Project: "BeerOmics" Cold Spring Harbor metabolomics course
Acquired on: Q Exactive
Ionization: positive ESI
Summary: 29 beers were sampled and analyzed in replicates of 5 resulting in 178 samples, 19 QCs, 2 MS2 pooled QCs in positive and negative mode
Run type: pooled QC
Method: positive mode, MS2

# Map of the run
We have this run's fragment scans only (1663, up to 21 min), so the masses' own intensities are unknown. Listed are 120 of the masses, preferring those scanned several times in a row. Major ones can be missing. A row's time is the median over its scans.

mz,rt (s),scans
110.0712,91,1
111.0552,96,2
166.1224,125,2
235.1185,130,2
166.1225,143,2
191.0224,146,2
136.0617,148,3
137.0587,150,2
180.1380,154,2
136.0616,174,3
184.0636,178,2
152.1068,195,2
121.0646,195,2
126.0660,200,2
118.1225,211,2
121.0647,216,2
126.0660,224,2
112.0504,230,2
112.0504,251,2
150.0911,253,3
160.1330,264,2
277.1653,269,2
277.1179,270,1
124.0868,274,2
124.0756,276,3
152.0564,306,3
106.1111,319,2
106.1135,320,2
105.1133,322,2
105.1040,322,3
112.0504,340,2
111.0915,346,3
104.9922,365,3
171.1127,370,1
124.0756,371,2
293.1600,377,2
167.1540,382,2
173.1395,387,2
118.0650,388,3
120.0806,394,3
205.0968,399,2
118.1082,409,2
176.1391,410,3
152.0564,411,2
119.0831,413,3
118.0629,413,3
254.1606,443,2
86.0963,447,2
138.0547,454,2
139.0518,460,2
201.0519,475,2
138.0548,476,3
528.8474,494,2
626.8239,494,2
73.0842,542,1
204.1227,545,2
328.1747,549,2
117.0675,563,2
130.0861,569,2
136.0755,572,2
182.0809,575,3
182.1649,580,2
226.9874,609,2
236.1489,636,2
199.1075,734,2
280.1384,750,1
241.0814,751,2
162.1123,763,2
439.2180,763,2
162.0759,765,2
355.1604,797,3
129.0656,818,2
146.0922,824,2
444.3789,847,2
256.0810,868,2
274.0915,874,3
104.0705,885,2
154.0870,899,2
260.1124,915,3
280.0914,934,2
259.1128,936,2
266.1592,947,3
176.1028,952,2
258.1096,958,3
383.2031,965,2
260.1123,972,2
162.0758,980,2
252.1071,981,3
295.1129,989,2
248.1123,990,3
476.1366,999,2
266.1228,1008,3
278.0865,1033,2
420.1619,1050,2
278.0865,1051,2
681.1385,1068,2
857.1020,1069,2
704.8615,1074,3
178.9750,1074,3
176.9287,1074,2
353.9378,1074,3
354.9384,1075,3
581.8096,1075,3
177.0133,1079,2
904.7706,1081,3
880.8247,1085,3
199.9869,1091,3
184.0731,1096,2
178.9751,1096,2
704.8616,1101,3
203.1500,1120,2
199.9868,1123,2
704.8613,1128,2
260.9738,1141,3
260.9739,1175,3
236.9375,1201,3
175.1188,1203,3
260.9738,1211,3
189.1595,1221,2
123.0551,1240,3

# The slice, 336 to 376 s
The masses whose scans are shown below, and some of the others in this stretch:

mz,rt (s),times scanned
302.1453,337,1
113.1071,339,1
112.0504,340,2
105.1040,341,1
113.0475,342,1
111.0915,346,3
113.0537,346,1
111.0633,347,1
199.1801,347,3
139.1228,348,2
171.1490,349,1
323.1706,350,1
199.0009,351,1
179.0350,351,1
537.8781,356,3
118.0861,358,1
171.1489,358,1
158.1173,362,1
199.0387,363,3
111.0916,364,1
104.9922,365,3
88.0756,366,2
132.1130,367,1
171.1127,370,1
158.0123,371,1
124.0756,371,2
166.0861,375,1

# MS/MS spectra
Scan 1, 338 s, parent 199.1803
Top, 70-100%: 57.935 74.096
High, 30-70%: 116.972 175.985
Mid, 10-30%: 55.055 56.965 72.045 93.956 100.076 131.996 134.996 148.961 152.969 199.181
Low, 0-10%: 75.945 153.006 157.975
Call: Tentative composition C11H23N2O+. The call may need more than this one scan. Some main peaks are unassigned, so the spectrum may be mixed.

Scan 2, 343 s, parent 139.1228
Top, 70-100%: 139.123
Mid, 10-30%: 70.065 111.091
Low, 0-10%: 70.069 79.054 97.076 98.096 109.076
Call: Composition C8H15N2+; not identified further. (p = 0.99).
Assigned peaks:
  70.065 C4H8N+
  79.054 C6H7+
  97.076 C5H9N2+
  98.096 C6H12N+
  109.076 C6H9N2+
  111.091 C6H11N2+
  139.123 C8H15N2+ precursor

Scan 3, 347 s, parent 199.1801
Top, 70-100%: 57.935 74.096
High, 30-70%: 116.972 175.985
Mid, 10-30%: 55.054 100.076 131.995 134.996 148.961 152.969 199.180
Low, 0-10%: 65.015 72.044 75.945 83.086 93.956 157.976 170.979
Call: Tentative composition C11H23N2O+. The call may need more than this one scan. Some main peaks are unassigned, so the spectrum may be mixed.

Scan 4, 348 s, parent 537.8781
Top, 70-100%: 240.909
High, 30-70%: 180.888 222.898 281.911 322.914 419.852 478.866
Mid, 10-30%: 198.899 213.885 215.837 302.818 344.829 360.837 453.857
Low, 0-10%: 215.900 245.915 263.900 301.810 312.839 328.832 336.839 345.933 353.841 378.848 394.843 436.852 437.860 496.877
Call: Reads as inorganic or metal-containing ion. (p = 0.80)

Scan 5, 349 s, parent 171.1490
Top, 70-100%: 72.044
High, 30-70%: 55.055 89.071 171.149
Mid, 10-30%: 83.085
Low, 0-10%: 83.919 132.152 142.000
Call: Likely 3-Cyclohexyl-1,1-dimethylurea, CN(C)C(=O)NC1CCCCC1 (C9H18N2O, [M+H]+). (p = 0.71).
Assigned peaks:
  55.055 C4H7+
  72.044 C3H6NO+
  83.085 C6H11+ from *C1CCCCC1
  89.071 C3H9N2O+
  171.149 C9H19N2O+ precursor
Chance of each structure for C9H18N2O [M+H]+:
  0.71 3-Cyclohexyl-1,1-dimethylurea, CN(C)C(=O)NC1CCCCC1
  0.29 something else

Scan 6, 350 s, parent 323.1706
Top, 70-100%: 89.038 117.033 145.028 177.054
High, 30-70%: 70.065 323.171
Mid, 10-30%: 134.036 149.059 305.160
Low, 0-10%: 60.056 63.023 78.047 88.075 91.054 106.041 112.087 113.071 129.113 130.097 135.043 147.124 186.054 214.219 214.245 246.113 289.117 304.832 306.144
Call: Ion C15H23N4O4+, likely [M+H]+ of C15H22N4O4; structure open. (p = 0.98).
Assigned peaks:
  63.023 C5H3+
  70.065 C4H8N+
  88.075 C4H10NO+
  89.038 C7H5+
  91.054 C7H7+
  112.087 C5H10N3+
  117.033 C8H5O+
  129.113 C5H13N4+
  134.036 C6H4N3O+
  135.043 C8H7O2+
  145.028 C9H5O2+
  149.059 C9H9O2+
  177.054 C10H9O3+
  305.160 C15H21N4O3+
  323.171 C15H23N4O4+ precursor
Chance of each structure for C15H22N4O4 [M+H]+:
  0.07 COc1cc(C=CC(=O)NCCC(O)CNC(=N)N)ccc1O (in silico)
  0.03 COc1cc(C=CC(=O)OC(N)CCCN=C(N)N)ccc1O (in silico)
  0.90 something else

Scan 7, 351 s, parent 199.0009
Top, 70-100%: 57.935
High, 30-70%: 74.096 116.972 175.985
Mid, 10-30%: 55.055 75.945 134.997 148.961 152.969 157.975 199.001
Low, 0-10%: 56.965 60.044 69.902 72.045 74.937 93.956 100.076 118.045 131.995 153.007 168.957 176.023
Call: Reads as inorganic or metal-containing ion. (p = 0.80)

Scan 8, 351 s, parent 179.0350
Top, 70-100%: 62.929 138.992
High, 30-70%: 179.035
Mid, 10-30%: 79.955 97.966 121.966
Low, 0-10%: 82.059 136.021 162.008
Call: Reads as inorganic or metal-containing ion. (p = 0.80)

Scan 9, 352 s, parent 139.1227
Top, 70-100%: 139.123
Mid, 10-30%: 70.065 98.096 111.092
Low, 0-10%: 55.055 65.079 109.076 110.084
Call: Composition C8H15N2+; not identified further. (p = 1.00).
Assigned peaks:
  55.055 C4H7+
  70.065 C4H8N+
  98.096 C6H12N+
  109.076 C6H9N2+
  111.092 C6H11N2+
  139.123 C8H15N2+ precursor

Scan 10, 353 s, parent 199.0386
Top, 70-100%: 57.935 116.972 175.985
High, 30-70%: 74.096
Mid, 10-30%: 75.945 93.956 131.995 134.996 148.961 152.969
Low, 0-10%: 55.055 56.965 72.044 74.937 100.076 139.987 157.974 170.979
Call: Reads as inorganic or metal-containing ion. (p = 0.80)

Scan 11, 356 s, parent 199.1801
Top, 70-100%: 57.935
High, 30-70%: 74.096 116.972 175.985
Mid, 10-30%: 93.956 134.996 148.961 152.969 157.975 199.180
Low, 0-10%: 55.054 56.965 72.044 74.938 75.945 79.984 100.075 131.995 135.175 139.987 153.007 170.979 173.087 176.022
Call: Tentative composition C11H23N2O+. The call may need more than this one scan. Some main peaks are unassigned, so the spectrum may be mixed.

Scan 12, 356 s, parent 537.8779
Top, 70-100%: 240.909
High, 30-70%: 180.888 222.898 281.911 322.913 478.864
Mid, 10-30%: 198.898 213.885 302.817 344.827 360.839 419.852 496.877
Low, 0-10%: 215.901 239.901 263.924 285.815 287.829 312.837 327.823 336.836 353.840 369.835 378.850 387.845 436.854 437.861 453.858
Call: Reads as inorganic or metal-containing ion. (p = 0.80)

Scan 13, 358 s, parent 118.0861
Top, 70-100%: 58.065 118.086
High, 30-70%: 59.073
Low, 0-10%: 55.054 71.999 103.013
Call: Composition C5H12NO2+; not identified further. (p = 1.00).
Assigned peaks:
  55.054 C4H7+
  58.065 C3H8N+
  118.086 C5H12NO2+ precursor

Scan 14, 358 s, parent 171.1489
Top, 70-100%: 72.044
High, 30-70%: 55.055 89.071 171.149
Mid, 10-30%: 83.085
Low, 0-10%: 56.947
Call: Ion C9H19N2O+, likely [M+H]+ of C9H18N2O; structure open. (p = 0.98).
Assigned peaks:
  55.055 C4H7+
  72.044 C3H6NO+
  83.085 C6H11+
  89.071 C3H9N2O+
  171.149 C9H19N2O+ precursor
Chance of each structure for C9H18N2O [M+H]+:
  0.26 3-Cyclohexyl-1,1-dimethylurea, CN(C)C(=O)NC1CCCCC1
  0.74 something else

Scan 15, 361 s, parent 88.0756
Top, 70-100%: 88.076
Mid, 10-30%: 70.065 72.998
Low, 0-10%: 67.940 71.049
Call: Ion C4H10NO+, likely [M+H]+ of C4H9NO; structure open. (p = 0.89).
Assigned peaks:
  70.065 C4H8N+
  71.049 C4H7O+
  88.076 C4H10NO+ precursor
Chance of each structure for C4H9NO [M+H]+:
  0.23 3-aminobut-3-en-2-ol, C=C(N)C(C)O
  0.08 2-(1-Aziridinyl)ethanol, OCCN1CC1
  0.07 1-[(2R)-aziridin-2-yl]ethanol, CC(O)C1CN1
  0.62 something else

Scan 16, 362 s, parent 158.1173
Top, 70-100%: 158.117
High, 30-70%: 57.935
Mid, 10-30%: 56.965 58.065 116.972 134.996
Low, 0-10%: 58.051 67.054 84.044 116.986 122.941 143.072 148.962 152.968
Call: Ion C8H16NO2+, likely [M+H]+ of C8H15NO2; structure open.

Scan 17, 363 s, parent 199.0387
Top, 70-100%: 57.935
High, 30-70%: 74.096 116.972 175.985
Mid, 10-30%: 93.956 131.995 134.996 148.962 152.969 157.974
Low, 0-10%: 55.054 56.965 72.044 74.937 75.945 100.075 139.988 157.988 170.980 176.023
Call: Reads as inorganic or metal-containing ion. (p = 0.80)

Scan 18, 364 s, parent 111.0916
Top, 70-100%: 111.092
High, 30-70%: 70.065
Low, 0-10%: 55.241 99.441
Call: Composition C6H11N2+; not identified further. This scan alone may not settle the call. (p = 0.97).
Assigned peaks:
  70.065 C4H8N+
  111.092 C6H11N2+ precursor

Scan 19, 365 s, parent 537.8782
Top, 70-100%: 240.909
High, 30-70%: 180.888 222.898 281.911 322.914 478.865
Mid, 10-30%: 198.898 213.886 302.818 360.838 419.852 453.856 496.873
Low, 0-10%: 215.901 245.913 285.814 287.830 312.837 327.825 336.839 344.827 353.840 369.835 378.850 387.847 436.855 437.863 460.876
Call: Reads as inorganic or metal-containing ion. (p = 0.80)

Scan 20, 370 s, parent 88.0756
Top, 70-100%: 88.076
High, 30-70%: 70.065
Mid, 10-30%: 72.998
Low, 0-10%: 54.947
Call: Ion C4H10NO+, likely [M+H]+ of C4H9NO; structure open. (p = 0.96).
Assigned peaks:
  70.065 C4H8N+
  88.076 C4H10NO+ precursor
Chance of each structure for C4H9NO [M+H]+:
  0.29 2-(1-Aziridinyl)ethanol, OCCN1CC1
  0.06 1-aminocyclobutan-1-ol, NC1(O)CCC1
  0.04 1-(methylamino)prop-2-en-1-ol, C=CC(O)NC
  0.61 something else

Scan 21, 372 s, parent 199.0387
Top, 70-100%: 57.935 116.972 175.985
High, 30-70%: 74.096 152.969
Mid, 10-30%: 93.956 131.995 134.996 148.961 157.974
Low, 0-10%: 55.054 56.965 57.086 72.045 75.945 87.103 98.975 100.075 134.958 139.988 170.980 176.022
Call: Reads as inorganic or metal-containing ion. (p = 0.80)

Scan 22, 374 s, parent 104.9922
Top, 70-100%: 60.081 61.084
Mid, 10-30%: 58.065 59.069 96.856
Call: Unassigned.

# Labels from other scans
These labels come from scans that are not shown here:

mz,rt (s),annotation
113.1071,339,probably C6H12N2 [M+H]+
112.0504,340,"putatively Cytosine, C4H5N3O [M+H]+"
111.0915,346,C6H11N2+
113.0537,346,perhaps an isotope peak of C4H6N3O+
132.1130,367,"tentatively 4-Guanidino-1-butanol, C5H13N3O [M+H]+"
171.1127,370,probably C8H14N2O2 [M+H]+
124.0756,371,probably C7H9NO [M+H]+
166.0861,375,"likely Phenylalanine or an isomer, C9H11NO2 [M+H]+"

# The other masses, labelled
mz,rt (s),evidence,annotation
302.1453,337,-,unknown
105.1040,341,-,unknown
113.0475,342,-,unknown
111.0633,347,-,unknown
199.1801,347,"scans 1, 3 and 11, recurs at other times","tentatively C11H23N2O+ (the spectrum may be mixed) (perhaps background, or a peak's tail)"
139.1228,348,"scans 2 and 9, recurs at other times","C8H15N2+ (perhaps background, or a peak's tail)"
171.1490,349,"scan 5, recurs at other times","likely 3-Cyclohexyl-1,1-dimethylurea, C9H18N2O [M+H]+ (perhaps background, or a peak's tail)"
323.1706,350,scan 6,probably C15H22N4O4 [M+H]+
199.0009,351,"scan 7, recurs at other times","probably an inorganic or metal-containing ion (perhaps background, or a peak's tail)"
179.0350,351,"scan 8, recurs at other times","probably an inorganic or metal-containing ion (perhaps background, or a peak's tail)"
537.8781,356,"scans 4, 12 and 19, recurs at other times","probably an inorganic or metal-containing ion (perhaps background, or a peak's tail)"
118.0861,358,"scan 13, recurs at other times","C5H12NO2+ (perhaps background, or a peak's tail)"
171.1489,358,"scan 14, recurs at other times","probably C9H18N2O [M+H]+ (perhaps background, or a peak's tail)"
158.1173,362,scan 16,probably C8H15NO2 [M+H]+
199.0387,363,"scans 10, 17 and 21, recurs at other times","probably an inorganic or metal-containing ion (perhaps background, or a peak's tail)"
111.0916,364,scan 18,probably C6H11N2+
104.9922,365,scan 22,unknown
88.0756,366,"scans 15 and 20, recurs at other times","probably C4H9NO [M+H]+ (perhaps background, or a peak's tail)"
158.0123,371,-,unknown